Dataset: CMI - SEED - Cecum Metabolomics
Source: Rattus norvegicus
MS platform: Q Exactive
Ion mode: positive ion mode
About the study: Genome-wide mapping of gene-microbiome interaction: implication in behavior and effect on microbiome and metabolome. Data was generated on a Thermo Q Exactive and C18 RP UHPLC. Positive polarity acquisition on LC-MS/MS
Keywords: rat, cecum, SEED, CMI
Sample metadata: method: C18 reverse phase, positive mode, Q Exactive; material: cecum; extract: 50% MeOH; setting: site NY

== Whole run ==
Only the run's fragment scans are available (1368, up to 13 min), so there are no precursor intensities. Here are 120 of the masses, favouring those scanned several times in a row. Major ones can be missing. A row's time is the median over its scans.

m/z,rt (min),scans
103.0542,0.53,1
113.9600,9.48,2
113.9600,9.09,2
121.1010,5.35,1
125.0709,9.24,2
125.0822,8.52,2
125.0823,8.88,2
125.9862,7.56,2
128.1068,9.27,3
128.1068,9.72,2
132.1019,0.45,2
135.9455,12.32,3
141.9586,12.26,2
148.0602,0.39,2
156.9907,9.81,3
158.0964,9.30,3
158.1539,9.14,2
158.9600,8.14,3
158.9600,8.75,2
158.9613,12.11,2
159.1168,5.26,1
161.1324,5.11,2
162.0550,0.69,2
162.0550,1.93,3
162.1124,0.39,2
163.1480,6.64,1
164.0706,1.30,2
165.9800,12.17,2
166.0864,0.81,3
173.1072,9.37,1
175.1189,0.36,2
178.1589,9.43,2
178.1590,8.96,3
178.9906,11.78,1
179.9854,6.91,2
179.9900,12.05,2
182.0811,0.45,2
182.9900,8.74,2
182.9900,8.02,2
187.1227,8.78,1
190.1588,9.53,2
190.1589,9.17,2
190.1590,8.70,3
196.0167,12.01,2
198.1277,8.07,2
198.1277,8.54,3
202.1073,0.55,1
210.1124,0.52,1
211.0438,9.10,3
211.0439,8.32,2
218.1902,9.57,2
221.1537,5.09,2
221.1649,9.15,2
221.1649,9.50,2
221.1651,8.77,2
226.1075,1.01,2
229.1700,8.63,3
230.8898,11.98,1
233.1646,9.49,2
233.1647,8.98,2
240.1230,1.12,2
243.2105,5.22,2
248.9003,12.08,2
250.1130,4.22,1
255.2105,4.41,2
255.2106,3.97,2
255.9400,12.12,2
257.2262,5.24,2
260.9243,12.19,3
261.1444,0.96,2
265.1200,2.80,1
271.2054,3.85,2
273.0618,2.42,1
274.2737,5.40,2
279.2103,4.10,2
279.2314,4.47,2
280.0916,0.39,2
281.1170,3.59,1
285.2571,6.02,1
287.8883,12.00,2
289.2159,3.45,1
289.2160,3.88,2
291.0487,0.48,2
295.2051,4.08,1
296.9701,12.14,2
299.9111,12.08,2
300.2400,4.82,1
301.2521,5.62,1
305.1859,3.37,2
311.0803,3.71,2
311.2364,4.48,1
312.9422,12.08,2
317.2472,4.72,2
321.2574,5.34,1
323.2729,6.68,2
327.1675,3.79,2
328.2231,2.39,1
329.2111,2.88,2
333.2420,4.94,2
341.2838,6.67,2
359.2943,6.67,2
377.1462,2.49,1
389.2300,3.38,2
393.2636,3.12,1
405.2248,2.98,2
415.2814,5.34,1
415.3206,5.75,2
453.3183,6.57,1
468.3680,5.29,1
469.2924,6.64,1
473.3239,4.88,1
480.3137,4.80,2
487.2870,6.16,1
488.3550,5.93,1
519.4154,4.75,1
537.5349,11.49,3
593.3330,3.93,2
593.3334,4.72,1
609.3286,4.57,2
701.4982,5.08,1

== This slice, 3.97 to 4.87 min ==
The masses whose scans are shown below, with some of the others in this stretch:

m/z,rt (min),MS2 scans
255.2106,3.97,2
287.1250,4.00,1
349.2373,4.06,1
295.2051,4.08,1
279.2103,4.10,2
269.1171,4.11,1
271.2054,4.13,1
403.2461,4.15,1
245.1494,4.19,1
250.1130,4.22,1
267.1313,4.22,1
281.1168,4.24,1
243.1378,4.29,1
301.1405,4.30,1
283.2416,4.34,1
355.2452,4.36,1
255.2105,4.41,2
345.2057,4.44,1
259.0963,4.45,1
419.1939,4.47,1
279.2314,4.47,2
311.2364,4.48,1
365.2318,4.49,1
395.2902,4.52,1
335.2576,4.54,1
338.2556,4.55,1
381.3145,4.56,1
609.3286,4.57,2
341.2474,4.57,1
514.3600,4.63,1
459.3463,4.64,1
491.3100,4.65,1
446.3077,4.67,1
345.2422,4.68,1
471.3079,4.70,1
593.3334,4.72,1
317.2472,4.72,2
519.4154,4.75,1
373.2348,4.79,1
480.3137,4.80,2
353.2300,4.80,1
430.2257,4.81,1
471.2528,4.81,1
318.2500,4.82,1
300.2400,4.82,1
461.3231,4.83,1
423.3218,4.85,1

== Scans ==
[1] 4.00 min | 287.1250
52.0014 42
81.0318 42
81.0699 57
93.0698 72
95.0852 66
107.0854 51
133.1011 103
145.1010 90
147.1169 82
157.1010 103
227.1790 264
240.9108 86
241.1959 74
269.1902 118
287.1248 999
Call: Ion formula probably C15H20NaO4+. (p = 0.66).
Fragment ions: 81.0318: C3H6NaO+ | 81.0699: C6H9+ | 93.0698: C7H9+ | 95.0852: C7H11+ | 107.0854: C8H11+ | 133.1011: C10H13+ | 145.1010: C11H13+ | 147.1169: C11H15+ | 157.1010: C12H13+ | 287.1248: precursor

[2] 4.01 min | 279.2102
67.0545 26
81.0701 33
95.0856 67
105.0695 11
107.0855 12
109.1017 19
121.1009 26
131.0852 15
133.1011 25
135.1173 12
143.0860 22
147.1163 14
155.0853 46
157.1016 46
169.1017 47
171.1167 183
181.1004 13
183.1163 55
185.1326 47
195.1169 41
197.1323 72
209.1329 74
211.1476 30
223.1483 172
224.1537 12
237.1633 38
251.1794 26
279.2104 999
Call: Ion formula probably C21H27+. (p = 0.65).
Fragment ions: 67.0545: C5H7+ | 81.0701: C6H9+ | 95.0856: C7H11+ | 105.0695: C8H9+ | 107.0855: C8H11+ | 109.1017: C8H13+ | 121.1009: C9H13+ | 131.0852: C10H11+ | 133.1011: C10H13+ | 135.1173: C10H15+ | 143.0860: C11H11+ | 147.1163: C11H15+ | 155.0853: C12H11+ | 157.1016: C12H13+ | 169.1017: C13H13+ | 171.1167: C13H15+ | 181.1004: C14H13+ (loss of C7H14) | 183.1163: C14H15+ (loss of C7H12) | 185.1326: C14H17+ (loss of C7H10) | 195.1169: C15H15+ (loss of C6H12) | 197.1323: C15H17+ (loss of C6H10) | 209.1329: C16H17+ (loss of C5H10) | 211.1476: C16H19+ (loss of C5H8) | 223.1483: C17H19+ (loss of C4H8) | 237.1633: C18H21+ (loss of C3H6) | 251.1794: C19H23+ (loss of C2H4) | 279.2104: precursor

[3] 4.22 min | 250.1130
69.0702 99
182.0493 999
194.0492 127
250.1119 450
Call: [M+H]+ of C11H15N5S; best candidate, uncertain: N-(3-methylbut-2-enyl)-2-methylsulfanyl-7H-purin-6-amine, CSc1nc(NCC=C(C)C)c2[nH]cnc2n1. (p = 0.62).
Candidates for C11H15N5S [M+H]+, with the chance of each: N-(3-methylbut-2-enyl)-2-methylsulfanyl-7H-purin-6-amine, CSc1nc(NCC=C(C)C)c2[nH]cnc2n1 0.62 | not listed 0.38
Fragment ions: 69.0702: C5H9+ | 182.0493: C6H8N5S+ (loss of C5H8) | 194.0492: C7H8N5S+ (loss of C4H8) | 250.1119: precursor

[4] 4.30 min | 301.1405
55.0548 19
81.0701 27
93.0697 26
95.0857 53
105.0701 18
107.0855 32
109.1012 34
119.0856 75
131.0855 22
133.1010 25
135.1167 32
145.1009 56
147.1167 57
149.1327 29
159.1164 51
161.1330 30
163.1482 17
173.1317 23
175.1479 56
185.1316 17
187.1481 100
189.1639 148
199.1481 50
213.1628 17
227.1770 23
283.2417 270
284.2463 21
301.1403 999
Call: Ion formula probably C16H22NaO4+. This scan alone may not settle the call. (p = 0.73).
Fragment ions: 55.0548: C4H7+ | 81.0701: C6H9+ | 93.0697: C7H9+ | 95.0857: C7H11+ | 105.0701: C8H9+ | 107.0855: C8H11+ | 109.1012: C8H13+ | 119.0856: C9H11+ | 131.0855: C10H11+ | 133.1010: C10H13+ | 135.1167: C10H15+ | 145.1009: C11H13+ | 147.1167: C11H15+ | 149.1327: C11H17+ | 159.1164: C12H15+ | 161.1330: C12H17+ | 163.1482: C12H19+ | 173.1317: C13H17+ | 175.1479: C13H19+ | 185.1316: C14H17+ | 187.1481: C14H19+ | 189.1639: C14H21+ | 199.1481: C15H19+ | 301.1403: precursor

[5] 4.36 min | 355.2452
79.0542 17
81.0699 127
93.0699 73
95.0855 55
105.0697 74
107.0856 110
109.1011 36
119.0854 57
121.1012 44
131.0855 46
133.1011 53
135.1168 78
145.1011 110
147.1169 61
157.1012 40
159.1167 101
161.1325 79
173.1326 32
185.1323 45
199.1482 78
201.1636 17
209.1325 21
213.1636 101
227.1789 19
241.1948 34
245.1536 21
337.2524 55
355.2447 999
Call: Fragments with one fitting formula: 173.1326 C13H17+, 161.1325 C12H17+, 159.1167 C12H15+, 157.1012 C12H13+, 147.1169 C11H15+, 145.1011 C11H13+, 135.1168 C10H15+, 133.1011 C10H13+, 131.0855 C10H11+, 121.1012 C9H13+, 119.0854 C9H11+, 109.1011 C8H13+, 107.0856 C8H11+, 105.0697 C8H9+, 95.0855 C7H11+, 93.0699 C7H9+, 81.0699 C6H9+, 79.0542 C6H7+. Formula candidates: C24H35S+, score 0.12; C18H36NaO5+, score 0.08.

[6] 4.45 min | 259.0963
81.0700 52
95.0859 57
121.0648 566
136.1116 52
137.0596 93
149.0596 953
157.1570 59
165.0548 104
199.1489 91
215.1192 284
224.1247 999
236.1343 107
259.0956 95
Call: Ion formula C15H15O4+; adduct and structure open. This scan alone may not settle the call. (p = 0.98).
Fragment ions: 81.0700: C6H9+ | 95.0859: C7H11+ | 121.0648: C8H9O+ | 137.0596: C8H9O2+ | 149.0596: C9H9O2+ | 165.0548: C9H9O3+ (loss of C6H6O) | 259.0956: precursor

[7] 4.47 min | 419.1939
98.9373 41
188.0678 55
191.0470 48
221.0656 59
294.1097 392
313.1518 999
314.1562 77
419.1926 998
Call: Ion formula probably C23H28N2NaO4+. (p = 0.64).
Fragment ions: 188.0678: C9H11NNaO2+ | 191.0470: C12H8NaO+ | 294.1097: C16H17NNaO3+ | 313.1518: C16H22N2NaO3+ | 419.1926: precursor

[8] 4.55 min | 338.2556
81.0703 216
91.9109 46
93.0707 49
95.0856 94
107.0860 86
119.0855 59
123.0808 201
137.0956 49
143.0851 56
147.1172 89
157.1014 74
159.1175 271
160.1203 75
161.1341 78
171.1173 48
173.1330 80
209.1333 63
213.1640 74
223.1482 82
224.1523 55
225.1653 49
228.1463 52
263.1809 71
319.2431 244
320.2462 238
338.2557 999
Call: Ion formula C24H33O+; adduct and structure open. (p = 0.92) Likely class: Steroids and steroid derivatives. What was isolated is the M+1 isotope of that ion.

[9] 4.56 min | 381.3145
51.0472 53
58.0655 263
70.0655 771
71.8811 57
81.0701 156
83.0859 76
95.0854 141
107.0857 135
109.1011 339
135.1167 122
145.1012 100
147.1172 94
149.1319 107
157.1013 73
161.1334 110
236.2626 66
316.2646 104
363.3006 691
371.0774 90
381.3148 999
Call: Fragments with one fitting formula: 157.1013 C12H13+, 149.1319 C11H17+, 147.1172 C11H15+, 145.1012 C11H13+, 135.1167 C10H15+, 109.1011 C8H13+, 107.0857 C8H11+, 95.0854 C7H11+, 83.0859 C6H11+, 81.0701 C6H9+, 70.0655 C4H8N+, 58.0655 C3H8N+. Often a marker: 70.0655 (proline immonium); isomers are possible.

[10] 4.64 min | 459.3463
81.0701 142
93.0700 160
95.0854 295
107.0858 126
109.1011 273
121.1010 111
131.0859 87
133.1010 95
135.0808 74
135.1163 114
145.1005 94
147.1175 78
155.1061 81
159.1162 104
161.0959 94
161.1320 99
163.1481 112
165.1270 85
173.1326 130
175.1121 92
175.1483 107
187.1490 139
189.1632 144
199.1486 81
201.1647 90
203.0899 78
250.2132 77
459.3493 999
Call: Ion formula C29H47O4+; adduct and structure open. (p = 0.99).
Fragment ions: 81.0701: C6H9+ | 93.0700: C7H9+ | 95.0854: C7H11+ | 107.0858: C8H11+ | 109.1011: C8H13+ | 121.1010: C9H13+ | 131.0859: C10H11+ | 133.1010: C10H13+ | 135.0808: C9H11O+ | 135.1163: C10H15+ | 145.1005: C11H13+ | 147.1175: C11H15+ | 155.1061: C9H15O2+ | 159.1162: C12H15+ | 161.0959: C11H13O+ | 161.1320: C12H17+ | 163.1481: C12H19+ | 165.1270: C11H17O+ | 173.1326: C13H17+ | 175.1121: C12H15O+ | 175.1483: C13H19+ | 187.1490: C14H19+ | 189.1632: C14H21+ | 199.1486: C15H19+ | 201.1647: C15H21+ | 459.3493: precursor

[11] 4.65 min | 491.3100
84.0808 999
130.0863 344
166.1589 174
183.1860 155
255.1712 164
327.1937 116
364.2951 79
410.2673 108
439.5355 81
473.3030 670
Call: Ion formula probably C27H43N2O6+. This scan alone may not settle the call. (p = 0.74).
Fragment ions: 84.0808: C5H10N+ | 130.0863: C6H12NO2+ | 166.1589: C11H20N+ | 183.1860: C11H23N2+ | 255.1712: C13H23N2O3+ | 410.2673: C23H38O6+•

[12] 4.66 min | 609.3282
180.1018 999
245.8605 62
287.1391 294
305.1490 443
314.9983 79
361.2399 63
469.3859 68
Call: Likely formula C33H44N4O7 ([M+H]+, ion C33H45N4O7+). (p = 0.71). Likely class: Tetrapyrroles and derivatives.
Candidates for C33H44N4O7 [M+H]+, with the chance of each: CCC1=C(C)C(Cc2[nH]c(Cc3[nH]c(CC4NC(=O)C(C)=C4CCO)c(C)c3CCC(=O)O)c(CCC(=O)O)c2C)NC1=O 0.13 | not listed 0.87
Fragment ions: 180.1018: C10H14NO2+ | 287.1391: C16H19N2O3+ | 305.1490: C16H21N2O4+

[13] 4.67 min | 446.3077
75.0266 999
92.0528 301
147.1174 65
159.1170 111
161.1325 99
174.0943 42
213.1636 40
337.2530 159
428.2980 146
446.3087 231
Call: Ion formula probably C27H44NO2S+. (p = 0.72).
Candidates, with the chance of each: CSCCNC(=O)CCC(C)C1CCC2C3C(O)C(O)C4CC(O)CCC4(C)C3CCC12C as [M+H-2H2O]+ 0.17 | CSCCNC(=O)CCC(C)C1CCC2C3C(O)CC4CC(=O)CCC4(C)C3CCC12C as [M+H-H2O]+ (in silico) 0.06 | not listed 0.77
Fragment ions: 75.0266: C3H7S+ | 92.0528: C3H10NS+ | 147.1174: C11H15+ | 159.1170: C12H15+ | 161.1325: C12H17+ | 174.0943: C8H16NOS+ | 213.1636: C16H21+ | 337.2530: C24H33O+ | 428.2980: C27H42NOS+ (loss of H2O) | 446.3087: precursor

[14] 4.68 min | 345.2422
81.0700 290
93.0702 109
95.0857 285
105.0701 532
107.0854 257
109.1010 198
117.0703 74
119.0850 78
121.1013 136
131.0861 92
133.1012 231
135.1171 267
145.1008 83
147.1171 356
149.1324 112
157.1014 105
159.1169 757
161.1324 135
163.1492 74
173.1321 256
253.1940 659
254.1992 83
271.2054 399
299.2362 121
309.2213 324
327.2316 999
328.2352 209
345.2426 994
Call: Ion formula C22H33O3+; adduct and structure open. (p = 1.00).
Candidates, with the chance of each: Dinorhyocholic acid, CC(C(=O)O)C1CCC2C3C(O)C(O)C4CC(O)CCC4(C)C3CCC12C as [M+H-2H2O]+ 0.17 | CC1C(=O)OC2CC3C4CCC5CC6OC6CC5(C)C4CCC3(C)C21 as [M+H]+ 0.09 | CC1C(=O)OC2CC3C4CCC5CC(O)C(O)CC5(C)C4CCC3(C)C21 as [M+H-H2O]+ 0.07 | CC(C(=O)O)C1CCC2C3CC(=O)C45CC4CCC5(C)C3CCC12C as [M+H]+ 0.04 | CC1C(=O)OC2CC3C4CCC5CC(=O)CCC5(C)C4CCC3(C)C21 as [M+H]+ 0.04 | not listed 0.59
Fragment ions: 81.0700: C6H9+ | 93.0702: C7H9+ | 95.0857: C7H11+ | 105.0701: C8H9+ | 107.0854: C8H11+ | 109.1010: C8H13+ | 117.0703: C9H9+ | 119.0850: C9H11+ | 121.1013: C9H13+ | 131.0861: C10H11+ | 133.1012: C10H13+ | 135.1171: C10H15+ | 145.1008: C11H13+ | 147.1171: C11H15+ | 149.1324: C11H17+ | 157.1014: C12H13+ | 159.1169: C12H15+ | 161.1324: C12H17+ | 173.1321: C13H17+ | 271.2054: C19H27O+ (loss of C3H6O2) | 299.2362: C21H31O+ (loss of CH2O2) | 309.2213: C22H29O+ (loss of 2 H2O) | 327.2316: C22H31O2+ (loss of H2O) | 345.2426: precursor

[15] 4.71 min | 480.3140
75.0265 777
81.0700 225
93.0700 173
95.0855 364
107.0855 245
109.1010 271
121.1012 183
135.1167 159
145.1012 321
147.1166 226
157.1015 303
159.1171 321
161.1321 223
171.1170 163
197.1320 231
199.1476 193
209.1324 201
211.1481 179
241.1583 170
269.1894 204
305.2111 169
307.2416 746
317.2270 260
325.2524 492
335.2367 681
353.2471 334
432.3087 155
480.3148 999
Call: Likely formula C27H45NO4S ([M+H]+, ion C27H46NO4S+). (p = 0.95). Likely class: Steroids and steroid derivatives.
Candidates for C27H45NO4S [M+H]+, with the chance of each: CSCCNC(=O)C=CC(C)C1CCC2C3C(O)C(O)C4CC(O)CCC4(C)C3CCC12C (in silico) 0.11 | CSCCNC(=O)CC=C(C)C1CCC2C3C(O)CC4CC(O)CCC4(C)C3CC(O)C12C (in silico) 0.04 | not listed 0.85
Fragment ions: 75.0265: C3H7S+ | 81.0700: C6H9+ | 93.0700: C7H9+ | 95.0855: C7H11+ | 107.0855: C8H11+ | 109.1010: C8H13+ | 121.1012: C9H13+ | 135.1167: C10H15+ | 145.1012: C11H13+ | 147.1166: C11H15+ | 157.1015: C12H13+ | 159.1171: C12H15+ | 161.1321: C12H17+ | 171.1170: C13H15+ | 197.1320: C15H17+ | 199.1476: C15H19+ | 209.1324: C16H17+ | 211.1481: C16H19+ | 241.1583: C17H21O+ | 269.1894: C19H25O+ | 305.2111: C19H29O3+ | 317.2270: C24H29+ | 325.2524: C23H33O+ | 335.2367: C24H31O+ | 353.2471: C24H33O2+ | 480.3148: precursor

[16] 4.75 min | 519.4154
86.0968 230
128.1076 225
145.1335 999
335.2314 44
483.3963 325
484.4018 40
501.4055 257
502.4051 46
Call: Likely formula C31H54N2O4 ([M+H]+, ion C31H55N2O4+). (p = 0.93). Likely class: Steroids and steroid derivatives.
Candidates for C31H54N2O4 [M+H]+, with the chance of each: CC(=O)NCCCCCNC(=O)CCC(C)C1CCC2C3CCC4CC(O)CCC4(C)C3CC(O)C12C (in silico) 0.20 | CC(=O)NCCCCCNC(=O)CCC(C)C1CCC2C3CC(O)C4CC(O)CCC4(C)C3CCC12C (in silico) 0.04 | not listed 0.76
Fragment ions: 86.0968: C5H12N+ | 128.1076: C7H14NO+ | 145.1335: C7H17N2O+ | 501.4055: C31H53N2O3+ (loss of H2O)

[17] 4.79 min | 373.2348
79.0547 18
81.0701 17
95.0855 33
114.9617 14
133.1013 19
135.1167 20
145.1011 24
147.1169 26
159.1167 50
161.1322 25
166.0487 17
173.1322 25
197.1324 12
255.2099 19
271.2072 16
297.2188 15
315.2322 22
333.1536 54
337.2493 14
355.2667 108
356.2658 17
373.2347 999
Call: Ion formula probably C21H34NaO4+. The call may need more than this one scan. (p = 0.50).
Fragment ions: 79.0547: C6H7+ | 81.0701: C6H9+ | 95.0855: C7H11+ | 133.1013: C10H13+ | 135.1167: C10H15+ | 145.1011: C11H13+ | 147.1169: C11H15+ | 159.1167: C12H15+ | 161.1322: C12H17+ | 173.1322: C13H17+ | 197.1324: C15H17+ | 255.2099: C19H27+ | 297.2188: C19H30NaO+ (loss of C2H4O3) | 315.2322: C21H31O2+ | 373.2347: precursor

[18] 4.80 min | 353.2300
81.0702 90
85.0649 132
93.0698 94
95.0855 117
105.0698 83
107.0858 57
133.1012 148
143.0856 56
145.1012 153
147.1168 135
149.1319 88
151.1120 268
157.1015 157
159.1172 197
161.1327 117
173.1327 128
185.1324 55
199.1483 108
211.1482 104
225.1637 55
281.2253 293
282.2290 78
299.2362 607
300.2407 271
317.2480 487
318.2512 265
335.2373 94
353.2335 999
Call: Fragments with one fitting formula: 173.1327 C13H17+, 161.1327 C12H17+, 159.1172 C12H15+, 157.1015 C12H13+, 151.1120 C10H15O+, 147.1168 C11H15+, 145.1012 C11H13+, 143.0856 C11H11+, 133.1012 C10H13+, 107.0858 C8H11+, 105.0698 C8H9+, 95.0855 C7H11+, 93.0698 C7H9+, 85.0649 C5H9O+, 81.0702 C6H9+.

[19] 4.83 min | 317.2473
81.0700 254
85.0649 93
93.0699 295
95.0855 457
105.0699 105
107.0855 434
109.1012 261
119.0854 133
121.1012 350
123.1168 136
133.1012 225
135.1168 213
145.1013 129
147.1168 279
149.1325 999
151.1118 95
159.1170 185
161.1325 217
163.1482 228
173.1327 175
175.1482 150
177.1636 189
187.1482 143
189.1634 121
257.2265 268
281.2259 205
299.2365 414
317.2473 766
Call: Ion formula C21H33O2+; adduct and structure open. (p = 1.00).
Fragment ions: 81.0700: C6H9+ | 85.0649: C5H9O+ | 93.0699: C7H9+ | 95.0855: C7H11+ | 105.0699: C8H9+ | 107.0855: C8H11+ | 109.1012: C8H13+ | 119.0854: C9H11+ | 121.1012: C9H13+ | 123.1168: C9H15+ | 133.1012: C10H13+ | 135.1168: C10H15+ | 145.1013: C11H13+ | 147.1168: C11H15+ | 149.1325: C11H17+ | 151.1118: C10H15O+ | 159.1170: C12H15+ | 161.1325: C12H17+ | 163.1482: C12H19+ | 173.1327: C13H17+ | 175.1482: C13H19+ | 177.1636: C13H21+ | 187.1482: C14H19+ | 189.1634: C14H21+ | 257.2265: C19H29+ (loss of C2H4O2) | 281.2259: C21H29+ (loss of 2 H2O) | 299.2365: C21H31O+ (loss of H2O) | 317.2473: precursor

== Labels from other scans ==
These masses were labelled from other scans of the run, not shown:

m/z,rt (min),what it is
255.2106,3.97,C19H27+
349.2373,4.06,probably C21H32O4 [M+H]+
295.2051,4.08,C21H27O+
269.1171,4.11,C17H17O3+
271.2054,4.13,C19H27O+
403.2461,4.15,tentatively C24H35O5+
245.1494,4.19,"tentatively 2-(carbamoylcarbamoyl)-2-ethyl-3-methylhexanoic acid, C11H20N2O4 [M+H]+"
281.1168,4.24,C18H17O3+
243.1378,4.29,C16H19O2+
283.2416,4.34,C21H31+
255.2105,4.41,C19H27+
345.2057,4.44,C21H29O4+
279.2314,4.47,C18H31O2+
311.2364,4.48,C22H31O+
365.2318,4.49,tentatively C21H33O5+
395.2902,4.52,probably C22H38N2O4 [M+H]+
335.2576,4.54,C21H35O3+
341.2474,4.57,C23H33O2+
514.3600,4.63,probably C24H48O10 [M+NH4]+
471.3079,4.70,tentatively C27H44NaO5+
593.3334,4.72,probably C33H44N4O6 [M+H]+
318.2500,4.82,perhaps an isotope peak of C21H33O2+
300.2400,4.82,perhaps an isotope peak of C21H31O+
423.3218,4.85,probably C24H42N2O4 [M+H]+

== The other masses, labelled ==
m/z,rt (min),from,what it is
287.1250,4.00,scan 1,tentatively C15H20NaO4+
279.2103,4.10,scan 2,tentatively C21H27+
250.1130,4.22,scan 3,"tentatively N-(3-methylbut-2-enyl)-2-methylsulfanyl-7H-purin-6-amine, C11H15N5S [M+H]+"
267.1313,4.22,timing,probably [M+Na]+ of the molecule that gives 245.1494 (C11H20N2O4)
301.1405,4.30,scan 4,tentatively C16H22NaO4+
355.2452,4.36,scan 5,unassigned
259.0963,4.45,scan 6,probably C15H15O4+
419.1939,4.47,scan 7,tentatively C23H28N2NaO4+
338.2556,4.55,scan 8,perhaps an isotope peak of C24H33O+
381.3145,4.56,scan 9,unassigned
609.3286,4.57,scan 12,probably C33H44N4O7 [M+H]+
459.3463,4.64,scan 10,C29H47O4+
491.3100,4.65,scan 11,tentatively C27H43N2O6+
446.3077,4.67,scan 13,tentatively C27H44NO2S+
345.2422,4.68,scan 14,C22H33O3+
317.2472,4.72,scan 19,C21H33O2+
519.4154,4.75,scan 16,probably C31H54N2O4 [M+H]+
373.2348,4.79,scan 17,tentatively C21H34NaO4+
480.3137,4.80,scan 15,probably C27H45NO4S [M+H]+
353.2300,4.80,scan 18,unassigned
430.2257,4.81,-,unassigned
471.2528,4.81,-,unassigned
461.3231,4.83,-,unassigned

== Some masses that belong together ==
- At 4.19 min, 2 masses probably come from one molecule, tentatively 2-(carbamoylcarbamoyl)-2-ethyl-3-methylhexanoic acid (C11H20N2O4): 245.1494 [M+H]+ and 267.1313 [M+Na]+.